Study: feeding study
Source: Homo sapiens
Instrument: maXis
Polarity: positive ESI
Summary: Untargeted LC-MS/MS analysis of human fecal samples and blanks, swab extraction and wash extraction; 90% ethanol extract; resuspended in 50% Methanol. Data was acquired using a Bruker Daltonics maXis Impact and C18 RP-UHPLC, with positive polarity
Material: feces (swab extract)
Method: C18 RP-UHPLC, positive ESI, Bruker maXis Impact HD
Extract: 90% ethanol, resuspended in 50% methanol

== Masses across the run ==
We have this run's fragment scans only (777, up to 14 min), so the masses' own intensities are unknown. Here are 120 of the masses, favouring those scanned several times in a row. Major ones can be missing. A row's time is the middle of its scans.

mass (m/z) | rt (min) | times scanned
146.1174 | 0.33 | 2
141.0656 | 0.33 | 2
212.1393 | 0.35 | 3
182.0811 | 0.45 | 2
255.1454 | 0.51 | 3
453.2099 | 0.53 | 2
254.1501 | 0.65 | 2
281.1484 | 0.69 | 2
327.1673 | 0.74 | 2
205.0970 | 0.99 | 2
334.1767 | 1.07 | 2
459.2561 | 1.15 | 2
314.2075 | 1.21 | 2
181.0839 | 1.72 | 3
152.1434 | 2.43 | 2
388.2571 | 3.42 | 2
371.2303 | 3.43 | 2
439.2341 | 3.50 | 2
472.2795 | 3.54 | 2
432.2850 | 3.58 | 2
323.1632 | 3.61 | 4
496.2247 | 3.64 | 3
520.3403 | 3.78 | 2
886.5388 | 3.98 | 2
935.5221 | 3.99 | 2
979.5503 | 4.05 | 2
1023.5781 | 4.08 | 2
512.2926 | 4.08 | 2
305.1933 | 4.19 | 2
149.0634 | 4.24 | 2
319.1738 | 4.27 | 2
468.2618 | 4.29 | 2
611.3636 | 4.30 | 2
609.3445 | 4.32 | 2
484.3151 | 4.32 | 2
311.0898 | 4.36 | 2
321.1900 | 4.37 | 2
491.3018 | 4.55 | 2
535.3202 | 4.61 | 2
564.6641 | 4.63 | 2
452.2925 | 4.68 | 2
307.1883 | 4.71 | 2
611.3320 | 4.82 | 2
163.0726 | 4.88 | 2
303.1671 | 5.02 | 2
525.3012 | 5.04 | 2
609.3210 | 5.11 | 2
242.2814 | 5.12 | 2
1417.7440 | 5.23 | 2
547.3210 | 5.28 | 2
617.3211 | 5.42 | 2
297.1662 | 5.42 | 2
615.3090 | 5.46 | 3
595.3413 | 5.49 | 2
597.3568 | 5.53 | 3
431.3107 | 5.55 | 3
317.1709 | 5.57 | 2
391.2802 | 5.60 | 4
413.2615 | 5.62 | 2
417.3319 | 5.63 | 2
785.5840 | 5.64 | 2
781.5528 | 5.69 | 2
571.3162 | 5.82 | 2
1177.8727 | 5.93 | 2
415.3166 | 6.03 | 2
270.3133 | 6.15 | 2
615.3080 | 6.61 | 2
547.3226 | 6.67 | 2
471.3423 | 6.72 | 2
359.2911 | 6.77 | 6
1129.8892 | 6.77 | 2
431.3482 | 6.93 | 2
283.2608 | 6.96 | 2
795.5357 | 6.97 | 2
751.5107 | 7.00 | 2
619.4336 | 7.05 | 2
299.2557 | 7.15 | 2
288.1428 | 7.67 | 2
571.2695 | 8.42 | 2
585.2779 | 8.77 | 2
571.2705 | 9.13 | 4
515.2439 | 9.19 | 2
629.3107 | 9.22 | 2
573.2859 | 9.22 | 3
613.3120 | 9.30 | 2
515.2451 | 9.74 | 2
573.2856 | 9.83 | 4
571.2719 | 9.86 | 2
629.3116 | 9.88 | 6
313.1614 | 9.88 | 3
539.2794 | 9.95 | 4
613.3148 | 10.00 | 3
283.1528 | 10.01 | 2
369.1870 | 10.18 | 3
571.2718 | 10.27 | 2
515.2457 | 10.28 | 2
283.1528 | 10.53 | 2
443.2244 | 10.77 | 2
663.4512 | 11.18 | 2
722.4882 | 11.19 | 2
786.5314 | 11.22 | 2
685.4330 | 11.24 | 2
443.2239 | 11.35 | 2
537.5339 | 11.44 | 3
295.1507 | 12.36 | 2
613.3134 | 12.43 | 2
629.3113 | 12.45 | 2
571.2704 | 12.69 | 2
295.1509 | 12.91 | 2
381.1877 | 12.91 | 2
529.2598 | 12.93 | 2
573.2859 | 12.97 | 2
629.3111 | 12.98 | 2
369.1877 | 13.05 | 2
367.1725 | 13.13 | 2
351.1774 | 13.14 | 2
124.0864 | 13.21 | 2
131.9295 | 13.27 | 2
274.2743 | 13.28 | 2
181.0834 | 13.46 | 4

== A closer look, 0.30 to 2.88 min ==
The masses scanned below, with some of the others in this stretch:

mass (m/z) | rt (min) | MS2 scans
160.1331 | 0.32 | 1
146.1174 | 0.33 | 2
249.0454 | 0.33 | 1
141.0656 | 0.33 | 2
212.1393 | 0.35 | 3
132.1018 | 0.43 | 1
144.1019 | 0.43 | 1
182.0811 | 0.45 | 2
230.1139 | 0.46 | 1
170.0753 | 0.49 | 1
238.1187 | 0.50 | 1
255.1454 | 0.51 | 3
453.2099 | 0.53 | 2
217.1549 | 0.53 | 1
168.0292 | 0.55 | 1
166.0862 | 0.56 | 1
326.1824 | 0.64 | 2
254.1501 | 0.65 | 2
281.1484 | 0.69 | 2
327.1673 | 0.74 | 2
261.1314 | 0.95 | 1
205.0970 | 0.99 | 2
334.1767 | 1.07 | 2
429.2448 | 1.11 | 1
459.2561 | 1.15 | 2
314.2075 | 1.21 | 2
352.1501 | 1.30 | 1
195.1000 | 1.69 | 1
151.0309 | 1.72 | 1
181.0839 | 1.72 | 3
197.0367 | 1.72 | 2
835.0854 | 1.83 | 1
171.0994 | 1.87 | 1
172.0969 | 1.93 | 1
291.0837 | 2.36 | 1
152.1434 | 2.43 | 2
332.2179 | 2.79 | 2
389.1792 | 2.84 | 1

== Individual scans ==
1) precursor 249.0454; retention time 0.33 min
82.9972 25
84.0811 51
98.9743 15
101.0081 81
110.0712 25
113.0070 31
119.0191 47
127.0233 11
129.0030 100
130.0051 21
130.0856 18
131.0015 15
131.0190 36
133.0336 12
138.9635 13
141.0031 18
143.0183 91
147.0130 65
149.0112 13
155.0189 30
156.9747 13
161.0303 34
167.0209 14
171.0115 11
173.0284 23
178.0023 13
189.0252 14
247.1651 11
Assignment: Losses from the precursor: C2H4O2 to 189.0252. Ranked ion formulas (unconfirmed): C6H9N4O7+, score 0.10.

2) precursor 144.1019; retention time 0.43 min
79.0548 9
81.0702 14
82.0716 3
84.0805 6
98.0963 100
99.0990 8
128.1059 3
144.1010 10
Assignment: Ion formula C7H14NO2+; adduct and structure open. Confidence 0.92.
Annotated peaks:
- 79.0548 = C6H7+
- 81.0702 = C6H9+ loss of CH5NO2
- 84.0805 = C5H10N+ loss of C2H4O2
- 98.0963 = C6H12N+ loss of CH2O2
- 144.1010 = precursor

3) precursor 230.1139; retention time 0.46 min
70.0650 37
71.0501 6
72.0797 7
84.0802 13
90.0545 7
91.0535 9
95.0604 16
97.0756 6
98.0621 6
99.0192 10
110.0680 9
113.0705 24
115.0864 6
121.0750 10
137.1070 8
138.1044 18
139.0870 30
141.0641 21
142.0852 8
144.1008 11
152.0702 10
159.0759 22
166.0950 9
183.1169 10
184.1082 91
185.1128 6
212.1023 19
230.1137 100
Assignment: C9H16N3O4+; most likely C9H15N3O4 as [M+H]+. No structure assigned. Confidence 0.90. Likely class: Carboxylic acids and derivatives.
Annotated peaks:
- 70.0650 = C4H8N+
- 71.0501 = C4H7O+
- 72.0797 = C4H10N+
- 84.0802 = C5H10N+
- 90.0545 = C3H8NO2+
- 91.0535 = C7H7+
- 95.0604 = C5H7N2+
- 97.0756 = C5H9N2+
- 99.0192 = C3H3N2O2+
- 113.0705 = C5H9N2O+
- 115.0864 = C5H11N2O+
- 121.0750 = C7H9N2+
- 137.1070 = C8H13N2+ loss of CH3NO4
- 139.0870 = C7H11N2O+ loss of C2H5NO3
- 141.0641 = C6H9N2O2+ loss of C3H7NO2
- 142.0852 = C7H12NO2+ loss of C2H4N2O2
- 144.1008 = C7H14NO2+ loss of C2H2N2O2
- 152.0702 = C8H10NO2+ loss of CH6N2O2
- 159.0759 = C6H11N2O3+ loss of C3H5NO
- 184.1082 = C8H14N3O2+ loss of CH2O2
- 212.1023 = C9H14N3O3+ loss of H2O
- 230.1137 = precursor

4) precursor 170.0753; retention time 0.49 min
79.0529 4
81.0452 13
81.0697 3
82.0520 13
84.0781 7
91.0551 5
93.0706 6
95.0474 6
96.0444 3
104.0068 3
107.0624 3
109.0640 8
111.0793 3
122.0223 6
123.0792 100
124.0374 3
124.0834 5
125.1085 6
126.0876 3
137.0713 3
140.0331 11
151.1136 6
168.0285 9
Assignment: Low-mass fragments fit 93.0706 C7H9+, 81.0452 C4H5N2+. Ranked ion formulas (unconfirmed): C7H12N3S+, score 0.18.

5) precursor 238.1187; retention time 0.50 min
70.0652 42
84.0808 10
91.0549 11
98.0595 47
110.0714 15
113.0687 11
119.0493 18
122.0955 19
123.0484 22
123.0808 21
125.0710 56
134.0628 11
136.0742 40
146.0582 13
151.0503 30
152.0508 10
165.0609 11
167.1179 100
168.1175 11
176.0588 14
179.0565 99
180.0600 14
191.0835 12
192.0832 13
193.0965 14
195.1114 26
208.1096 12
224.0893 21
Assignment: Ion formula C11H16N3O3+; adduct and structure open. Another ion of the same compound would help confirm this. Confidence 0.94.
Annotated peaks:
- 70.0652 = C4H8N+
- 84.0808 = C5H10N+
- 91.0549 = C7H7+
- 98.0595 = C5H8NO+
- 110.0714 = C5H8N3+
- 119.0493 = C8H7O+
- 122.0955 = C8H12N+
- 125.0710 = C6H9N2O+
- 136.0742 = C8H10NO+
- 146.0582 = C9H8NO+ loss of C2H8N2O2
- 151.0503 = C7H7N2O2+ loss of C4H9NO
- 167.1179 = C9H15N2O+ loss of C2HNO2
- 193.0965 = C10H13N2O2+ loss of CH3NO
- 195.1114 = C10H15N2O2+ loss of HNCO
- 208.1096 = C10H14N3O2+ loss of CH2O

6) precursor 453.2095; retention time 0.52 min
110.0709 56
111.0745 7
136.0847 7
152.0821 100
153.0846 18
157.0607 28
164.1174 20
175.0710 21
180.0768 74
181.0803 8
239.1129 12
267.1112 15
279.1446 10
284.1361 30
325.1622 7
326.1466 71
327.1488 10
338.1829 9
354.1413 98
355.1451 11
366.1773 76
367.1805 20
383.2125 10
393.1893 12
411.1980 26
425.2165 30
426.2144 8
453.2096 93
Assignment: Losses from the precursor: CO to 425.2165, C2H2O to 411.1980, C2H4O2 to 393.1893.

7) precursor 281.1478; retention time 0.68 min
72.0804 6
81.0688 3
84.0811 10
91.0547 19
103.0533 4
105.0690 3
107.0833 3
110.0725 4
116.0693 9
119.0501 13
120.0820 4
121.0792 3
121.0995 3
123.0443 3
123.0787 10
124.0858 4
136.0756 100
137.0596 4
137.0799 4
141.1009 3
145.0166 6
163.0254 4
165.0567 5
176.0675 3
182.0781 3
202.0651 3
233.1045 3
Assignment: C14H21N2O4+; most likely C14H20N2O4 as [M+H]+. No structure assigned. Confidence 0.96.
Candidates for C14H20N2O4 [M+H]+, with the chance of each:
- CCCC(N)C(=O)NC(Cc1ccc(O)cc1)C(=O)O, p=0.11
- Tyrosyl-Valine, CC(C)C(NC(=O)C(N)Cc1ccc(O)cc1)C(=O)O, p=0.05
- CCC(CN)C(=O)NC(Cc1ccc(O)cc1)C(=O)O, p=0.03
- other, p=0.81
Annotated peaks:
- 72.0804 = C4H10N+
- 84.0811 = C5H10N+
- 91.0547 = C7H7+
- 103.0533 = C8H7+
- 116.0693 = C5H10NO2+
- 119.0501 = C8H7O+
- 136.0756 = C8H10NO+

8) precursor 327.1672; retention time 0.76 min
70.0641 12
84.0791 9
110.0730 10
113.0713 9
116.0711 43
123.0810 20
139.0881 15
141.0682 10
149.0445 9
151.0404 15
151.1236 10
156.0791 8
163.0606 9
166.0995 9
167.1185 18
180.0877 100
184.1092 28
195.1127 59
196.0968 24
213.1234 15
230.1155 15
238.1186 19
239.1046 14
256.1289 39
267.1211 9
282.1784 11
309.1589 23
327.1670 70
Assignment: C14H23N4O5+; most likely C14H22N4O5 as [M+H]+. No structure assigned. A better scan would help confirm this. Confidence 0.83.
Annotated peaks:
- 70.0641 = C4H8N+
- 84.0791 = C5H10N+
- 113.0713 = C5H9N2O+
- 116.0711 = C5H10NO2+
- 141.0682 = C11H9+
- 151.1236 = C9H15N2+
- 156.0791 = C11H10N+
- 167.1185 = C9H15N2O+
- 180.0877 = C6H14NO5+
- 195.1127 = C10H15N2O2+
- 196.0968 = C10H14NO3+
- 213.1234 = C10H17N2O3+
- 238.1186 = C11H16N3O3+ loss of C3H7NO2
- 256.1289 = C11H18N3O4+ loss of C3H5NO
- 327.1670 = precursor

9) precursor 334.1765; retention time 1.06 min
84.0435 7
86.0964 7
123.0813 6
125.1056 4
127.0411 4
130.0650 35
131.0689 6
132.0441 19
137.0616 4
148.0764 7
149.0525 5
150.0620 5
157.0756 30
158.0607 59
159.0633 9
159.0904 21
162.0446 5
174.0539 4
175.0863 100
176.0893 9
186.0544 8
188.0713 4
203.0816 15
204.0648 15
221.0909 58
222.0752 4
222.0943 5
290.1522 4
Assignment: C17H24N3O4+; most likely C17H23N3O4 as [M+H]+. No structure assigned. Confidence 0.80. Likely class: Carboxylic acids and derivatives.
Candidates for C17H23N3O4 [M+H]+, with the chance of each:
- CC(C)CC(NC(=O)C(N)CC1C(=O)Nc2ccccc21)C(=O)O, p=0.11
- CC(C)CC(N)C(=O)NC(CC1C(=O)Nc2ccccc21)C(=O)O (in silico), p=0.04
- other, p=0.85
Annotated peaks:
- 84.0435 = C4H6NO+
- 86.0964 = C5H12N+
- 125.1056 = C7H13N2+
- 130.0650 = C9H8N+
- 132.0441 = C8H6NO+
- 148.0764 = C9H10NO+
- 157.0756 = C10H9N2+
- 158.0607 = C10H8NO+
- 159.0904 = C10H11N2+
- 174.0539 = C10H8NO2+
- 175.0863 = C10H11N2O+
- 186.0544 = C11H8NO2+
- 203.0816 = C11H11N2O2+
- 204.0648 = C11H10NO3+
- 221.0909 = C11H13N2O3+

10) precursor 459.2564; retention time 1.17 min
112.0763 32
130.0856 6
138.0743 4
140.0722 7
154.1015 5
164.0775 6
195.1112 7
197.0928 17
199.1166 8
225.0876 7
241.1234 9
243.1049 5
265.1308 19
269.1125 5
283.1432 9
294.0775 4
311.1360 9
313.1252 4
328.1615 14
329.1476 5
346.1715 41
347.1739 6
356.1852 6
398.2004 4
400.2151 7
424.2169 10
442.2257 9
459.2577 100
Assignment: Losses from the precursor: NH3 to 442.2257, H2O + NH3 to 424.2169.

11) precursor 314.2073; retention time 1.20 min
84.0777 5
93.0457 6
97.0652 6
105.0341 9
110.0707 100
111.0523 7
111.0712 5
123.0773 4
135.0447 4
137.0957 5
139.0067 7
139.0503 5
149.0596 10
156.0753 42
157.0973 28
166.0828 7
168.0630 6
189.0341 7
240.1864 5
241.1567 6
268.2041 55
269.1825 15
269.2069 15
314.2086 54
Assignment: Ion formula C15H28N3O4+; adduct and structure open. Confidence 0.93.
Candidates for C15H27N3O4 [M+H]+, with the chance of each:
- CCCCCC(O)C(CCO)n1cnc(CC(N)C(=O)O)c1 (in silico), p=0.13
- other, p=0.87
Annotated peaks:
- 93.0457 = C5H5N2+
- 97.0652 = C6H9O+
- 105.0341 = C7H5O+
- 110.0707 = C5H8N3+
- 135.0447 = C8H7O2+
- 137.0957 = C9H13O+
- 139.0503 = C6H7N2O2+
- 149.0596 = C9H9O2+
- 156.0753 = C6H10N3O2+
- 157.0973 = C7H13N2O2+
- 166.0828 = C4H12N3O4+
- 269.1825 = C14H25N2O3+ loss of CH3NO
- 314.2086 = precursor

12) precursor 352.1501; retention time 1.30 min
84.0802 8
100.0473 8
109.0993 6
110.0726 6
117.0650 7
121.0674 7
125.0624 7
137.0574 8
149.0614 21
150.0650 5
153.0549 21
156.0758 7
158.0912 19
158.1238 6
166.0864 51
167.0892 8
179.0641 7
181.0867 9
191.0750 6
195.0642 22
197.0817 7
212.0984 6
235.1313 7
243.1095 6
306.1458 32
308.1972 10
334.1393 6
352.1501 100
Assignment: Losses from the precursor: H2O to 334.1393, CH2O2 to 306.1458. Low-mass fragments fit 84.0802 C5H10N+.

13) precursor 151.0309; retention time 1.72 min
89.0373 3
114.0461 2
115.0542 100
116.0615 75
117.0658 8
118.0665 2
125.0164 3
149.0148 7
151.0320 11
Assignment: Ion formula C9H8Cl+; adduct and structure open. Confidence 0.99.
Annotated peaks:
- 115.0542 = C9H7+ loss of HCl
- 151.0320 = precursor

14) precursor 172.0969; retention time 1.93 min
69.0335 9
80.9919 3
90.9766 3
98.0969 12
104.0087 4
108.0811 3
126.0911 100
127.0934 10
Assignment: C8H14NO3+; most likely C8H13NO3 as [M+H]+. No structure assigned. Confidence 0.95. Likely class: Carboxylic acids and derivatives.
Annotated peaks:
- 69.0335 = C4H5O+
- 98.0969 = C6H12N+ loss of C2H2O3
- 126.0911 = C7H12NO+ loss of CH2O2

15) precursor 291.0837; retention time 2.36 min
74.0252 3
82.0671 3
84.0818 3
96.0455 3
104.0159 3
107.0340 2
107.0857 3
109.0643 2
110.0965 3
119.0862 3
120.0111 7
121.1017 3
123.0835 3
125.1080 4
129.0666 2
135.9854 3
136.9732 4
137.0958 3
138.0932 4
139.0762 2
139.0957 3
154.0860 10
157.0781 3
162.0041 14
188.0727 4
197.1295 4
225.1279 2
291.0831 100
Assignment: Low-mass fragments fit 125.1080 C7H13N2+, 121.1017 C9H13+, 110.0965 C7H12N+, 107.0857 C8H11+, 96.0455 C5H6NO+, 84.0818 C5H10N+, 74.0252 C2H4NO2+. Commonly read as 84.0818 (lysine or pipecolate immonium), though other structures fit. Ranked ion formulas (unconfirmed): C11H19N2O3S2+, score 0.10; C9H13F2N6OS+, score 0.08.

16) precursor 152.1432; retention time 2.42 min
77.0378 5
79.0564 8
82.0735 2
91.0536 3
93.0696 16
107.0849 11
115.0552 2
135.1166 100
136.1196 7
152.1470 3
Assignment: Ion formula C10H18N+; adduct and structure open. Confidence 1.00. Likely class: Organonitrogen compounds.
Annotated peaks:
- 77.0378 = C6H5+
- 93.0696 = C7H9+ loss of C3H9N
- 107.0849 = C8H11+ loss of C2H7N
- 135.1166 = C10H15+ loss of NH3

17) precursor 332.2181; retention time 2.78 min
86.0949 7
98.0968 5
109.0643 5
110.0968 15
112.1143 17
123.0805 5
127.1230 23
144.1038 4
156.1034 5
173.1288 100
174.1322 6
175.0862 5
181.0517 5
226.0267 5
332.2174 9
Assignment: C15H30N3O5+; most likely C15H29N3O5 as [M+H]+. No structure assigned. Confidence 0.94.
Annotated peaks:
- 86.0949 = C5H12N+
- 98.0968 = C6H12N+
- 109.0643 = C7H9O+
- 110.0968 = C7H12N+
- 127.1230 = C7H15N2+
- 173.1288 = C8H17N2O2+
- 175.0862 = C10H11N2O+
- 332.2174 = precursor

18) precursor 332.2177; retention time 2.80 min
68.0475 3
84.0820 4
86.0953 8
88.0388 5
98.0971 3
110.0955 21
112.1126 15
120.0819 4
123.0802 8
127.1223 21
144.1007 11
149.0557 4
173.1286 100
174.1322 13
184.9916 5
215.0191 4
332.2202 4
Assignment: C15H30N3O5+; most likely C15H29N3O5 as [M+H]+. No structure assigned. Confidence 0.95.
Annotated peaks:
- 84.0820 = C5H10N+
- 86.0953 = C5H12N+
- 88.0388 = C3H6NO2+
- 110.0955 = C7H12N+
- 112.1126 = C7H14N+
- 127.1223 = C7H15N2+
- 144.1007 = C7H14NO2+
- 173.1286 = C8H17N2O2+
- 332.2202 = precursor

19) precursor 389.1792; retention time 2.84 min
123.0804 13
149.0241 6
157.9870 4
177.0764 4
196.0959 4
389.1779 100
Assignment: Best ion formula, uncertain: C19H25N4O5+. A better scan would help confirm this. Confidence 0.71.
Annotated peaks:
- 149.0241 = C8H5O3+
- 196.0959 = C10H14NO3+
- 389.1779 = precursor

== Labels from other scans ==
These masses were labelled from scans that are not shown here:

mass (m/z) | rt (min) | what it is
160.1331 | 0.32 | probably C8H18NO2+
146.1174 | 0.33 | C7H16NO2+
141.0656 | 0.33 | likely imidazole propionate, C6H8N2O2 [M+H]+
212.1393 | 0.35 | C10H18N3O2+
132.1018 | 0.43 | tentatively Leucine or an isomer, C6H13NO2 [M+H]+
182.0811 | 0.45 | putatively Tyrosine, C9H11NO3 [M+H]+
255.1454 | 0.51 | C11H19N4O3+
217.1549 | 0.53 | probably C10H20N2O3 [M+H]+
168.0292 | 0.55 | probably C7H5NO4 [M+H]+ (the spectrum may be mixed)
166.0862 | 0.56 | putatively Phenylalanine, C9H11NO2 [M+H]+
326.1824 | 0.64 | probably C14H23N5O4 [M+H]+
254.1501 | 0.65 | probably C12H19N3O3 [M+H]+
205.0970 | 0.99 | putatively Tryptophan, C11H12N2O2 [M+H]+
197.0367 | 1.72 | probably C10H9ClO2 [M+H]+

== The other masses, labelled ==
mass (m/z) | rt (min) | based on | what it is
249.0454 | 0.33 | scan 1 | not assigned
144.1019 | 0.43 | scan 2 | C7H14NO2+
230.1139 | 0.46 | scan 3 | probably C9H15N3O4 [M+H]+
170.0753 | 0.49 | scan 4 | not assigned
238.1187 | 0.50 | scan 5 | probably C11H16N3O3+
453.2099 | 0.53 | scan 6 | not assigned
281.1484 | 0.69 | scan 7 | probably C14H20N2O4 [M+H]+
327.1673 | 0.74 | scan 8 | probably C14H22N4O5 [M+H]+
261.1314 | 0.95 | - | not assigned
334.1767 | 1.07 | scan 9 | probably C17H23N3O4 [M+H]+
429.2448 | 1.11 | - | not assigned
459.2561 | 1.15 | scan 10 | not assigned
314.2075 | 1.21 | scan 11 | C15H28N3O4+
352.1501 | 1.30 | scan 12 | not assigned
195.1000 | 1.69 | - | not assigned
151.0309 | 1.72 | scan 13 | C9H8Cl+
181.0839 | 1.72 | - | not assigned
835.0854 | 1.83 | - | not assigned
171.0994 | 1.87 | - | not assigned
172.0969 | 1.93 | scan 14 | probably C8H13NO3 [M+H]+
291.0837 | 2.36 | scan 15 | not assigned
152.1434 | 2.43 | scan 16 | C10H18N+
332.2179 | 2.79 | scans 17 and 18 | probably C15H29N3O5 [M+H]+
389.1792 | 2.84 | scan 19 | tentatively C19H25N4O5+